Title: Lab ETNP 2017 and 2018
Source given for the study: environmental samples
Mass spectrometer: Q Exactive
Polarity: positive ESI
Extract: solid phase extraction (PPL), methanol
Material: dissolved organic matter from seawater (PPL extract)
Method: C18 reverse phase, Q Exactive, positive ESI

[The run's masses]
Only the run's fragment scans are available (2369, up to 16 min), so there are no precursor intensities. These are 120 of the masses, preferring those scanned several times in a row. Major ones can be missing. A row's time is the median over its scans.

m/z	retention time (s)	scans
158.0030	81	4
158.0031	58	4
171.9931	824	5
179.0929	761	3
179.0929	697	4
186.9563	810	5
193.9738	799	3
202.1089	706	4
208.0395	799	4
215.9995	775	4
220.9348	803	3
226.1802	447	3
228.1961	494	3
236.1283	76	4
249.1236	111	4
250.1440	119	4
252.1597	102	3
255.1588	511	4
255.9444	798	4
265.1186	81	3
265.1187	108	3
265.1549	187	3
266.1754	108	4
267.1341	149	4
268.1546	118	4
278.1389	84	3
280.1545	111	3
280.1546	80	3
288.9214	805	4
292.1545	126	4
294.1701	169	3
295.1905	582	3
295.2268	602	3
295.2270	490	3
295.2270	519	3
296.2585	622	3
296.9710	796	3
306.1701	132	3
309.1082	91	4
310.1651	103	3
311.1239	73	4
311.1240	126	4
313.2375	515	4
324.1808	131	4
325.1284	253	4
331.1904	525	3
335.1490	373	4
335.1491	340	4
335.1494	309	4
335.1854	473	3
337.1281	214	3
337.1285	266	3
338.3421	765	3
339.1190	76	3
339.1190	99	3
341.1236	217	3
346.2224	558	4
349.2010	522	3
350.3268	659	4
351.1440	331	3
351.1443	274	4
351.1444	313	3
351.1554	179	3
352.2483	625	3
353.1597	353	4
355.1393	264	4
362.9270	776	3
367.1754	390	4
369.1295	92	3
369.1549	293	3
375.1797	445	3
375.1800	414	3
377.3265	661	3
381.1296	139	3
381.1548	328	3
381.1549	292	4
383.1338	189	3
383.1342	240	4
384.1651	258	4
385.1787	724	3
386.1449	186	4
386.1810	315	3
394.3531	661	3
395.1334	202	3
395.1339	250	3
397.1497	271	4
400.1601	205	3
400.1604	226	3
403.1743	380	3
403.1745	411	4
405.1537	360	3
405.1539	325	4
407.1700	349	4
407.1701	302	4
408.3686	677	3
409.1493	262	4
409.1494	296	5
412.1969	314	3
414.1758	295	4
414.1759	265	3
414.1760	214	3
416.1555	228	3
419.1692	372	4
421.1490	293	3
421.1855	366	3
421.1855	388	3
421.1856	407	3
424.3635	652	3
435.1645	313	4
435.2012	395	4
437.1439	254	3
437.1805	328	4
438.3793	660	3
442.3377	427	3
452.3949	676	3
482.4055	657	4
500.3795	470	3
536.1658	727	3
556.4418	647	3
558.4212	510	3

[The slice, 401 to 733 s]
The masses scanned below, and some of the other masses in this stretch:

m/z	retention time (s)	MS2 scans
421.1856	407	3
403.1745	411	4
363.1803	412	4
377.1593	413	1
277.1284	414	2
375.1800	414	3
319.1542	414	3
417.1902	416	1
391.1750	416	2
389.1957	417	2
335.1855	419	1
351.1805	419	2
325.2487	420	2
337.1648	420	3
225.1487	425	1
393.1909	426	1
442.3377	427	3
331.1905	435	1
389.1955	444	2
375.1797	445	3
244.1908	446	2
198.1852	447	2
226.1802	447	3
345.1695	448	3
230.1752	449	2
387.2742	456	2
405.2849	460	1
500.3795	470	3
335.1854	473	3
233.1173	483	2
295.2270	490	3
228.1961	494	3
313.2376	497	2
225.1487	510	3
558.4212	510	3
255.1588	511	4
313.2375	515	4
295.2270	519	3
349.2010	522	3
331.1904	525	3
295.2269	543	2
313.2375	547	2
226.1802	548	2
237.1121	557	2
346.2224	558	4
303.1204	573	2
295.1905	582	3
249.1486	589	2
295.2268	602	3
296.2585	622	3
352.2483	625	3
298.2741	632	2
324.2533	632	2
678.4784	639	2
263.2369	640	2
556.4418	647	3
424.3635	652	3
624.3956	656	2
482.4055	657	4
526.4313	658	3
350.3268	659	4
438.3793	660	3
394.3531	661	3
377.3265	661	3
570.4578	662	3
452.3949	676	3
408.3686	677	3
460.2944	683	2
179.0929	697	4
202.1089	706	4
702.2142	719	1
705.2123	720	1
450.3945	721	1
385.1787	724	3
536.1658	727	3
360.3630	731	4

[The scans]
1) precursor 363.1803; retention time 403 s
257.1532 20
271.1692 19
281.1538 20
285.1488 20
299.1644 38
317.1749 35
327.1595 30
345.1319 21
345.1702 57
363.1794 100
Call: C20H27O6+; most likely C20H26O6 as [M+H]+. No structure assigned. Estimated probability 0.93.
Peak assignments:
  m/z 363.1794 C20H27O6+ (precursor)
  m/z 345.1702 C20H25O5+ loss of H2O
  m/z 327.1595 C20H23O4+ loss of 2 H2O
  m/z 317.1749 C19H25O4+ loss of CH2O2
  m/z 299.1644 C19H23O3+ loss of CH2O2 + H2O
  m/z 285.1488 C18H21O3+ loss of C2H6O3
  m/z 281.1538 C19H21O2+
  m/z 271.1692 C18H23O2+ loss of C2H4O4
  m/z 257.1532 C17H21O2+ loss of C3H6O4

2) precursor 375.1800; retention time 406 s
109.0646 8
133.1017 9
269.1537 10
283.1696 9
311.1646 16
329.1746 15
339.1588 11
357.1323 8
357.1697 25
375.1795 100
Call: Ion formula C21H27O6+; adduct and structure open. Estimated probability 1.00.
Peak assignments:
  m/z 375.1795 C21H27O6+ (precursor)
  m/z 357.1697 C21H25O5+ loss of H2O
  m/z 339.1588 C21H23O4+ loss of 2 H2O
  m/z 329.1746 C20H25O4+ loss of CH2O2
  m/z 311.1646 C20H23O3+ loss of CH2O2 + H2O
  m/z 283.1696 C19H23O2+ loss of C2H4O4
  m/z 269.1537 C18H21O2+ loss of C3H6O4
  m/z 133.1017 C10H13+
  m/z 109.0646 C7H9O+

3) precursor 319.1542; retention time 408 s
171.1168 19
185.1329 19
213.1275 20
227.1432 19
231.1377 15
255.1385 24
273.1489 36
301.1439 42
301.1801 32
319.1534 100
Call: Ion formula C18H23O5+; adduct and structure open. Estimated probability 1.00.
Peak assignments:
  m/z 319.1534 C18H23O5+ (precursor)
  m/z 301.1439 C18H21O4+ loss of H2O
  m/z 273.1489 C17H21O3+ loss of CH2O2
  m/z 255.1385 C17H19O2+ loss of CH2O2 + H2O
  m/z 231.1377 C15H19O2+ loss of C3H4O3
  m/z 227.1432 C16H19O+ loss of C2H4O4
  m/z 213.1275 C15H17O+ loss of C3H6O4
  m/z 185.1329 C14H17+ loss of C4H6O5
  m/z 171.1168 C13H15+ loss of C5H8O5

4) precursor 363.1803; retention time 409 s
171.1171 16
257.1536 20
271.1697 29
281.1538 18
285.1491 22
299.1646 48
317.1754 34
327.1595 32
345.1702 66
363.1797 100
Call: C20H27O6+; most likely C20H26O6 as [M+H]+. No structure assigned. Estimated probability 0.94.
Peak assignments:
  m/z 363.1797 C20H27O6+ (precursor)
  m/z 345.1702 C20H25O5+ loss of H2O
  m/z 327.1595 C20H23O4+ loss of 2 H2O
  m/z 317.1754 C19H25O4+ loss of CH2O2
  m/z 299.1646 C19H23O3+ loss of CH2O2 + H2O
  m/z 285.1491 C18H21O3+ loss of C2H6O3
  m/z 281.1538 C19H21O2+
  m/z 271.1697 C18H23O2+ loss of C2H4O4
  m/z 257.1536 C17H21O2+ loss of C3H6O4
  m/z 171.1171 C13H15+ loss of C7H12O6

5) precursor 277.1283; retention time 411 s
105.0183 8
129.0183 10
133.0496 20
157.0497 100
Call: C12H20O7, seen as [M+H]+. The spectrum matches Triethyl citrate, OC(CC(=O)OCC)(CC(=O)OCC)C(=O)OCC (MSI level 2).
Peak assignments:
  m/z 157.0497 C7H9O4+ loss of C5H12O3
  m/z 133.0496 C5H9O4+ loss of C7H12O3
  m/z 129.0183 C5H5O4+ loss of C7H16O3
  m/z 105.0183 C3H5O4+ loss of C9H16O3

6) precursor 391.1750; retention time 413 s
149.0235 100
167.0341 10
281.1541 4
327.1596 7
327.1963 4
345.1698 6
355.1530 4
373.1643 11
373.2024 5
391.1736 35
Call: C21H27O7+; most likely C21H26O7 as [M+H]+. No structure assigned. Estimated probability 0.82.
Peak assignments:
  m/z 391.1736 C21H27O7+ (precursor)
  m/z 373.1643 C21H25O6+ loss of H2O
  m/z 355.1530 C21H23O5+ loss of 2 H2O
  m/z 345.1698 C20H25O5+ loss of CH2O2
  m/z 327.1596 C20H23O4+ loss of CH2O2 + H2O
  m/z 281.1541 C19H21O2+ loss of C2H6O5
  m/z 167.0341 C8H7O4+
  m/z 149.0235 C8H5O3+

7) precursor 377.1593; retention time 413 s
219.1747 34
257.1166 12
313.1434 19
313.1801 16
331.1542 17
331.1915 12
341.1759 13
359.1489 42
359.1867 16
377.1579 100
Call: Ion formula C20H25O7+; adduct and structure open. Estimated probability 0.99.
Peak assignments:
  m/z 377.1579 C20H25O7+ (precursor)
  m/z 359.1489 C20H23O6+ loss of H2O
  m/z 331.1542 C19H23O5+ loss of CH2O2
  m/z 313.1434 C19H21O4+ loss of CH2O2 + H2O
  m/z 257.1166 C16H17O3+ loss of C4H8O4

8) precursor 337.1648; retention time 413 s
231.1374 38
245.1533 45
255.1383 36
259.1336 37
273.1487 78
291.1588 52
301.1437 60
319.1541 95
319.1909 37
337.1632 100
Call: C18H25O6+; most likely C18H24O6 as [M+H]+. No structure assigned. Estimated probability 0.98.
Peak assignments:
  m/z 337.1632 C18H25O6+ (precursor)
  m/z 319.1541 C18H23O5+ loss of H2O
  m/z 301.1437 C18H21O4+ loss of 2 H2O
  m/z 291.1588 C17H23O4+ loss of CH2O2
  m/z 273.1487 C17H21O3+ loss of CH2O2 + H2O
  m/z 259.1336 C16H19O3+ loss of C2H6O3
  m/z 255.1383 C17H19O2+
  m/z 245.1533 C16H21O2+ loss of C2H4O4
  m/z 231.1374 C15H19O2+ loss of C3H6O4

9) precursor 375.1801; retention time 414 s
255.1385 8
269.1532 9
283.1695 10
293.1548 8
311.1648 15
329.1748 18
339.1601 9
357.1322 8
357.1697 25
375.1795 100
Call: Ion formula C21H27O6+; adduct and structure open. Estimated probability 1.00.
Peak assignments:
  m/z 375.1795 C21H27O6+ (precursor)
  m/z 357.1697 C21H25O5+ loss of H2O
  m/z 339.1601 C21H23O4+ loss of 2 H2O
  m/z 329.1748 C20H25O4+ loss of CH2O2
  m/z 311.1648 C20H23O3+ loss of CH2O2 + H2O
  m/z 293.1548 C20H21O2+
  m/z 283.1695 C19H23O2+ loss of C2H4O4
  m/z 269.1532 C18H21O2+ loss of C3H6O4
  m/z 255.1385 C17H19O2+ loss of C4H8O4

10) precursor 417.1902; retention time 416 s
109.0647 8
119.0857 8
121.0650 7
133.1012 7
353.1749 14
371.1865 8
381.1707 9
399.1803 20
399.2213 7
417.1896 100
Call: C23H29O7+; most likely C23H28O7 as [M+H]+. No structure assigned. Estimated probability 0.84.
Peak assignments:
  m/z 417.1896 C23H29O7+ (precursor)
  m/z 399.1803 C23H27O6+ loss of H2O
  m/z 381.1707 C23H25O5+ loss of 2 H2O
  m/z 371.1865 C22H27O5+ loss of CH2O2
  m/z 353.1749 C22H25O4+ loss of CH2O2 + H2O
  m/z 133.1012 C10H13+
  m/z 121.0650 C8H9O+
  m/z 119.0857 C9H11+
  m/z 109.0647 C7H9O+

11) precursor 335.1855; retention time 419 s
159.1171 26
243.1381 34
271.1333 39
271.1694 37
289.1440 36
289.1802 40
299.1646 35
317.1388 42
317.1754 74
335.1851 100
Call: Ion formula C19H27O5+; adduct and structure open. Estimated probability 1.00.
Peak assignments:
  m/z 335.1851 C19H27O5+ (precursor)
  m/z 317.1754 C19H25O4+ loss of H2O
  m/z 299.1646 C19H23O3+ loss of 2 H2O
  m/z 289.1802 C18H25O3+ loss of CH2O2
  m/z 289.1440 C17H21O4+ loss of C2H6O
  m/z 271.1694 C18H23O2+ loss of CH2O2 + H2O
  m/z 271.1333 C17H19O3+
  m/z 243.1381 C16H19O2+ loss of C3H8O3
  m/z 159.1171 C12H15+ loss of C7H12O5

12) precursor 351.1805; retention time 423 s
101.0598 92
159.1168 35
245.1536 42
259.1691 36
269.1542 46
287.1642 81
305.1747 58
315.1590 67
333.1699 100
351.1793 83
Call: C19H27O6+; most likely C19H26O6 as [M+H]+. No structure assigned. Estimated probability 0.86.
Peak assignments:
  m/z 351.1793 C19H27O6+ (precursor)
  m/z 333.1699 C19H25O5+ loss of H2O
  m/z 315.1590 C19H23O4+ loss of 2 H2O
  m/z 305.1747 C18H25O4+ loss of CH2O2
  m/z 287.1642 C18H23O3+ loss of CH2O2 + H2O
  m/z 269.1542 C18H21O2+
  m/z 259.1691 C17H23O2+ loss of C2H4O4
  m/z 245.1536 C16H21O2+ loss of C3H6O4
  m/z 159.1168 C12H15+ loss of C7H12O6
  m/z 101.0598 C5H9O2+

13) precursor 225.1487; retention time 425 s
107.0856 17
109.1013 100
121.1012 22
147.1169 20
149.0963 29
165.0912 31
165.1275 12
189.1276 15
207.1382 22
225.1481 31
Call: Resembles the [M+H]+ spectrum of 7-methylidene-10-oxo-4-propan-2-ylundec-5-enoic acid (C=C(C=CC(CCC(=O)O)C(C)C)CCC(C)=O, m/z 253.1798); the precursor differs by -C2H4. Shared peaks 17, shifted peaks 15. Ion C13H21O3+, neutral C13H20O3. The formula is firmer than the structure.
Peak assignments:
  m/z 225.1481 C13H21O3+ (precursor)
  m/z 207.1382 C13H19O2+ loss of H2O
  m/z 189.1276 C13H17O+ loss of 2 H2O
  m/z 165.1275 C11H17O+ loss of C2H4O2
  m/z 165.0912 C10H13O2+ loss of C3H8O
  m/z 149.0963 C10H13O+ loss of C3H8O2
  m/z 147.1169 C11H15+ loss of C2H6O3
  m/z 121.1012 C9H13+ loss of C4H8O3
  m/z 109.1013 C8H13+ loss of C5H8O3
  m/z 107.0856 C8H11+ loss of C5H10O3

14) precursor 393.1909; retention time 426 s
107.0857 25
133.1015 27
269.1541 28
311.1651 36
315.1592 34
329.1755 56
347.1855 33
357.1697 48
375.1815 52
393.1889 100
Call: C21H29O7+; most likely C21H28O7 as [M+H]+. No structure assigned. Estimated probability 0.87.
Peak assignments:
  m/z 393.1889 C21H29O7+ (precursor)
  m/z 375.1815 C21H27O6+ loss of H2O
  m/z 357.1697 C21H25O5+ loss of 2 H2O
  m/z 347.1855 C20H27O5+ loss of CH2O2
  m/z 329.1755 C20H25O4+ loss of CH2O2 + H2O
  m/z 315.1592 C19H23O4+ loss of C2H6O3
  m/z 311.1651 C20H23O3+
  m/z 269.1541 C18H21O2+ loss of C3H8O5
  m/z 133.1015 C10H13+
  m/z 107.0857 C8H11+

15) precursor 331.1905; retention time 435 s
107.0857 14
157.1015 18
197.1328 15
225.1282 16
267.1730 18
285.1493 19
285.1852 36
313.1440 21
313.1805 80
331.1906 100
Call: Ion formula C20H27O4+; adduct and structure open. Estimated probability 1.00.
Peak assignments:
  m/z 331.1906 C20H27O4+ (precursor)
  m/z 313.1805 C20H25O3+ loss of H2O
  m/z 285.1852 C19H25O2+ loss of CH2O2
  m/z 285.1493 C18H21O3+ loss of C2H6O
  m/z 225.1282 C16H17O+ loss of C4H10O3
  m/z 197.1328 C15H17+ loss of C5H10O4
  m/z 157.1015 C12H13+ loss of C8H14O4
  m/z 107.0857 C8H11+

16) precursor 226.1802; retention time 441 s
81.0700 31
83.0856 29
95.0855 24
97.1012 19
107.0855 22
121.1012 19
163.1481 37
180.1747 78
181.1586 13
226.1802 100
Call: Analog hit: Brassylic acid | O=C(O)CCCCCCCCCCCC(=O)O | [M+H-H2O]+ | delta -0.9840 | +HN -O. (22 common, 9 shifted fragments) That gives C13H24NO2+. Reads as O replaced by NH (such as acid to amide). The formula is firmer than the structure.
Peak assignments:
  m/z 226.1802 C13H24NO2+ (precursor)
  m/z 181.1586 C12H21O+ loss of CH3NO
  m/z 180.1747 C12H22N+ loss of CH2O2
  m/z 163.1481 C12H19+ loss of CH5NO2
  m/z 121.1012 C9H13+ loss of C4H11NO2
  m/z 107.0855 C8H11+ loss of C5H13NO2
  m/z 97.1012 C7H13+ loss of C6H11NO2
  m/z 95.0855 C7H11+ loss of C6H13NO2
  m/z 83.0856 C6H11+ loss of C7H13NO2
  m/z 81.0700 C6H9+ loss of C7H15NO2

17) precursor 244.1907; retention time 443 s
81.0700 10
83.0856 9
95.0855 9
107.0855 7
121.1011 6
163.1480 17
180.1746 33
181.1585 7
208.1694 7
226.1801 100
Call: C13H26NO3+; most likely C13H25NO3 as [M+H]+. No structure assigned. Estimated probability 0.99.
Candidates for C13H25NO3 [M+H]+, with the chance of each:
  13-amino-13-oxotridecanoic acid, NC(=O)CCCCCCCCCCCC(=O)O (in silico) 21%
  other 79%
Peak assignments:
  m/z 226.1801 C13H24NO2+ loss of H2O
  m/z 208.1694 C13H22NO+ loss of 2 H2O
  m/z 181.1585 C12H21O+ loss of CH5NO2
  m/z 180.1746 C12H22N+ loss of CH2O2 + H2O
  m/z 163.1480 C12H19+
  m/z 121.1011 C9H13+
  m/z 107.0855 C8H11+
  m/z 95.0855 C7H11+ loss of C6H15NO3
  m/z 83.0856 C6H11+ loss of C7H15NO3
  m/z 81.0700 C6H9+ loss of C7H17NO3

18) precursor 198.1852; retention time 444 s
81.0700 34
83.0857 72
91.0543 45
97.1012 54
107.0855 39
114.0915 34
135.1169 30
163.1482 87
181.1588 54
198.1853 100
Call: Ion formula C12H24NO+; adduct and structure open. Estimated probability 1.00.
Peak assignments:
  m/z 198.1853 C12H24NO+ (precursor)
  m/z 181.1588 C12H21O+ loss of NH3
  m/z 163.1482 C12H19+ loss of H2O + NH3
  m/z 135.1169 C10H15+
  m/z 114.0915 C6H12NO+ loss of C6H12
  m/z 107.0855 C8H11+
  m/z 97.1012 C7H13+ loss of C5H11NO
  m/z 91.0543 C7H7+
  m/z 83.0857 C6H11+ loss of C6H13NO
  m/z 81.0700 C6H9+ loss of C6H15NO

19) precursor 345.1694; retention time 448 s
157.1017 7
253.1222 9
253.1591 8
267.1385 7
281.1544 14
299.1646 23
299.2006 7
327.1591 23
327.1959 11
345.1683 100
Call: Ion formula C20H25O5+; adduct and structure open. Estimated probability 1.00.
Peak assignments:
  m/z 345.1683 C20H25O5+ (precursor)
  m/z 327.1591 C20H23O4+ loss of H2O
  m/z 299.1646 C19H23O3+ loss of CH2O2
  m/z 281.1544 C19H21O2+ loss of CH2O2 + H2O
  m/z 267.1385 C18H19O2+ loss of C2H6O3
  m/z 253.1591 C18H21O+ loss of C2H4O4
  m/z 253.1222 C17H17O2+ loss of C3H8O3
  m/z 157.1017 C12H13+ loss of C8H12O5

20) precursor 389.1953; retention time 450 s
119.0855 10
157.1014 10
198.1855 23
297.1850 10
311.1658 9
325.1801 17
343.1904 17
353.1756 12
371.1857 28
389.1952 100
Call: Ion formula C22H29O6+; adduct and structure open. Estimated probability 0.99.
Peak assignments:
  m/z 389.1952 C22H29O6+ (precursor)
  m/z 371.1857 C22H27O5+ loss of H2O
  m/z 353.1756 C22H25O4+ loss of 2 H2O
  m/z 343.1904 C21H27O4+ loss of CH2O2
  m/z 325.1801 C21H25O3+ loss of CH2O2 + H2O
  m/z 297.1850 C20H25O2+ loss of C2H4O4
  m/z 157.1014 C12H13+
  m/z 119.0855 C9H11+

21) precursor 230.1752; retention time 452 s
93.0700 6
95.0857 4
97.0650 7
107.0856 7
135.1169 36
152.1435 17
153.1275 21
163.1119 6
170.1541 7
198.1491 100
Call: C12H24NO3+; most likely C12H23NO3 as [M+H]+. No structure assigned. Estimated probability 1.00.
Peak assignments:
  m/z 198.1491 C11H20NO2+ loss of CH4O
  m/z 170.1541 C10H20NO+ loss of C2H4O2
  m/z 163.1119 C11H15O+
  m/z 153.1275 C10H17O+ loss of C2H7NO2
  m/z 152.1435 C10H18N+ loss of C2H6O3
  m/z 135.1169 C10H15+
  m/z 107.0856 C8H11+
  m/z 97.0650 C6H9O+ loss of C6H15NO2
  m/z 95.0857 C7H11+ loss of C5H13NO3
  m/z 93.0700 C7H9+

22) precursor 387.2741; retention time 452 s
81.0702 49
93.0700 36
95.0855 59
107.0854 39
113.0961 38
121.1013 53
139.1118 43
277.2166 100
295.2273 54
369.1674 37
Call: Ion formula C21H39O6+; adduct and structure open. Estimated probability 0.97.
Peak assignments:
  m/z 295.2273 C18H31O3+ loss of C3H8O3
  m/z 277.2166 C18H29O2+
  m/z 139.1118 C9H15O+
  m/z 121.1013 C9H13+
  m/z 113.0961 C7H13O+
  m/z 107.0854 C8H11+
  m/z 95.0855 C7H11+
  m/z 93.0700 C7H9+
  m/z 81.0702 C6H9+

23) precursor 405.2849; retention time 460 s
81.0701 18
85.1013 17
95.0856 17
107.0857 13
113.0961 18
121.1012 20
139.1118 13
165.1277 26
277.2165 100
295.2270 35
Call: Tentatively the lipid MG 18:1;O3 (C21H40O7, [M+H]+). Estimated probability 0.53.
Peak assignments:
  m/z 295.2270 C18H31O3+
  m/z 277.2165 C18H29O2+
  m/z 165.1277 C11H17O+
  m/z 139.1118 C9H15O+
  m/z 121.1012 C9H13+
  m/z 113.0961 C7H13O+
  m/z 107.0857 C8H11+
  m/z 95.0856 C7H11+
  m/z 85.1013 C6H13+
  m/z 81.0701 C6H9+

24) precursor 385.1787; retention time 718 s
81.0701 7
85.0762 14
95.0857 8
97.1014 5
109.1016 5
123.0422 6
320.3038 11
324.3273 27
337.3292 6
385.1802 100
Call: Small ions: 109.1016 C8H13+, 97.1014 C7H13+, 95.0857 C7H11+, 85.0762 C4H9N2+, 81.0701 C6H9+. No confident formula. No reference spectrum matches.

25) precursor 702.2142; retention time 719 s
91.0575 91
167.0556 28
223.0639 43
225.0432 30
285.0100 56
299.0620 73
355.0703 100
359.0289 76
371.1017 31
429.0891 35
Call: Likely siloxane background ion. Estimated probability 0.95.

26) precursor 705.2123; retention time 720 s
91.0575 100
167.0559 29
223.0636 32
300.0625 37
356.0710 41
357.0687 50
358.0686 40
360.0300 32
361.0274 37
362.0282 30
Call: No confident formula. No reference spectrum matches.

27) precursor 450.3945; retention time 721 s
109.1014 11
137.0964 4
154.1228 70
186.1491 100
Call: Ion formula C28H52NO3+; adduct and structure open. Estimated probability 1.00.
Peak assignments:
  m/z 186.1491 C10H20NO2+
  m/z 154.1228 C9H16NO+
  m/z 137.0964 C9H13O+
  m/z 109.1014 C8H13+

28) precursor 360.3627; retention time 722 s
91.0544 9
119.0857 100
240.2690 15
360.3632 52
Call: Ion formula C25H46N+; adduct and structure open. Estimated probability 1.00. Likely class: Benzene and substituted derivatives.
Peak assignments:
  m/z 360.3632 C25H46N+ (precursor)
  m/z 240.2690 C16H34N+ loss of C9H12
  m/z 119.0857 C9H11+
  m/z 91.0544 C7H7+

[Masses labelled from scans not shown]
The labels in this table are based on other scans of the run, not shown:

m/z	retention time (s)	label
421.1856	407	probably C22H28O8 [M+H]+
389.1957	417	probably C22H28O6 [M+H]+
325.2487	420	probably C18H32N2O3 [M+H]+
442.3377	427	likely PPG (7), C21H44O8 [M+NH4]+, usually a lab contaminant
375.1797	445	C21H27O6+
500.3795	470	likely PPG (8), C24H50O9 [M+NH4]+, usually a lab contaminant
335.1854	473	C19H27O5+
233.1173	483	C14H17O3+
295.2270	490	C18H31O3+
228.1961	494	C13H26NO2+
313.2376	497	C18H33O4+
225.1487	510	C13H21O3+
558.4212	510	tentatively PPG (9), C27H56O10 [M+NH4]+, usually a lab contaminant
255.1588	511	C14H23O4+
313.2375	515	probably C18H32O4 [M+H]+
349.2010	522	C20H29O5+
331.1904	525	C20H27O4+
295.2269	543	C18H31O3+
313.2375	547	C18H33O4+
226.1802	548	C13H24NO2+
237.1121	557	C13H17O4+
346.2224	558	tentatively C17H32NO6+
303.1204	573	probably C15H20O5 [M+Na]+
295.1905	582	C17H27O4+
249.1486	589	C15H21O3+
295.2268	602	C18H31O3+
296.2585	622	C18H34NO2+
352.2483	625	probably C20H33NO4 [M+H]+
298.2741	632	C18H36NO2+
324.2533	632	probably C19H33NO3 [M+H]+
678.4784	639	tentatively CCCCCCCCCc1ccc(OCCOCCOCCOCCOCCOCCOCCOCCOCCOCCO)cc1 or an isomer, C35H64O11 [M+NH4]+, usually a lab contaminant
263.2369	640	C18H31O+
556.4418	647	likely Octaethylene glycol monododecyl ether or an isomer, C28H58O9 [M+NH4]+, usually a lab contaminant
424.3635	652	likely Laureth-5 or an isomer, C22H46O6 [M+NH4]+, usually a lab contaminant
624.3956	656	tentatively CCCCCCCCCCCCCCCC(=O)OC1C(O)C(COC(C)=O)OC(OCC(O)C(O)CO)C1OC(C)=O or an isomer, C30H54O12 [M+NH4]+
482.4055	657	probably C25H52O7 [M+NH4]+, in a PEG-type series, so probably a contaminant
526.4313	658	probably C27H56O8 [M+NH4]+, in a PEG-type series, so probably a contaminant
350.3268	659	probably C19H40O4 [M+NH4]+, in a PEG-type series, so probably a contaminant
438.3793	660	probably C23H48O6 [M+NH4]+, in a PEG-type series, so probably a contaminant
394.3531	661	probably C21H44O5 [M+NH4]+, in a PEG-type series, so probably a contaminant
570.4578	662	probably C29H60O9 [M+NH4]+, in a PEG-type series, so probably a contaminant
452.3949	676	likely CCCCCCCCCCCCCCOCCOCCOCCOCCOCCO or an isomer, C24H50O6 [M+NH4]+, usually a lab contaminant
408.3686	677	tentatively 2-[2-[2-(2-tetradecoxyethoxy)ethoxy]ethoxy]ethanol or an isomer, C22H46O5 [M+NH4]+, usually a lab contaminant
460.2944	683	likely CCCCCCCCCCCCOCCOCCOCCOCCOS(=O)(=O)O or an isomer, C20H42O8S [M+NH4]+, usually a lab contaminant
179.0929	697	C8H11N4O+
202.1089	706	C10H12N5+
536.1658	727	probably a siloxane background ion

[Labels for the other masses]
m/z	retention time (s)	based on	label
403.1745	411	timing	probably [M+H-H2O]+ of the molecule that gives 421.1856 (C22H28O8)
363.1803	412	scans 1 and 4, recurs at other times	probably C20H26O6 [M+H]+ (perhaps background, or a peak's tail)
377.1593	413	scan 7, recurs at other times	C20H25O7+ (perhaps background, or a peak's tail)
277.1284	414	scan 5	putatively Triethyl citrate, C12H20O7 [M+H]+, usually a lab contaminant
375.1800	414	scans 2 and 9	C21H27O6+
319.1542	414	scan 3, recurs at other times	C18H23O5+ (perhaps background, or a peak's tail)
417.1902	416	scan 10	probably C23H28O7 [M+H]+
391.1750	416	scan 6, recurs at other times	probably C21H26O7 [M+H]+ (perhaps background, or a peak's tail)
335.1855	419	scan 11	C19H27O5+
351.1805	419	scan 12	probably C19H26O6 [M+H]+
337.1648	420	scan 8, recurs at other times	probably C18H24O6 [M+H]+ (perhaps background, or a peak's tail)
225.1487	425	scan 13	probably C13H20O3 [M+H]+
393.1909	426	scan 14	probably C21H28O7 [M+H]+
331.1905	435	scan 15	C20H27O4+
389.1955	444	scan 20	C22H29O6+
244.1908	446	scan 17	probably C13H25NO3 [M+H]+
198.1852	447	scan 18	C12H24NO+
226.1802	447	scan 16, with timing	probably [M+H-H2O]+ of the molecule that gives 244.1908 (C13H25NO3)
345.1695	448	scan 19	C20H25O5+
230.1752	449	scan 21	probably C12H23NO3 [M+H]+
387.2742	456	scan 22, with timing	probably [M+H-H2O]+ of the molecule that gives 405.2849 (tentatively MG 18:1;O3)
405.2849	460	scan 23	tentatively MG 18:1;O3, C21H40O7 [M+H]+
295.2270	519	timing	probably [M+H-H2O]+ of the molecule that gives 313.2375 (C18H32O4)
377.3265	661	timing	probably [M+H]+ of the molecule that gives 394.3531 (C21H44O5), in a PEG-type series, so probably a contaminant
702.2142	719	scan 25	probably a siloxane background ion
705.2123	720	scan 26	no label
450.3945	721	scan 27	C28H52NO3+
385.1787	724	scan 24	no label
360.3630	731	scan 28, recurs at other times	C25H46N+ (perhaps background, or a peak's tail)

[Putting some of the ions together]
- At 407 s, 2 masses probably come from one molecule, C22H28O8: 421.1856 [M+H]+ and 403.1745 [M+H-H2O]+.
- At 446 s, 2 masses probably come from one molecule, C13H25NO3: 244.1908 [M+H]+ and 226.1802 [M+H-H2O]+.
- At 460 s, 2 masses probably come from one molecule, tentatively MG 18:1;O3 (C21H40O7): 405.2849 [M+H]+ and 387.2742 [M+H-H2O]+.
- At 515 s, 2 masses probably come from one molecule, C18H32O4: 313.2375 [M+H]+ and 295.2270 [M+H-H2O]+.
- At 661 s, 2 masses probably come from one molecule, C21H44O5, in a PEG-type series, so probably a contaminant: 394.3531 [M+NH4]+ and 377.3265 [M+H]+.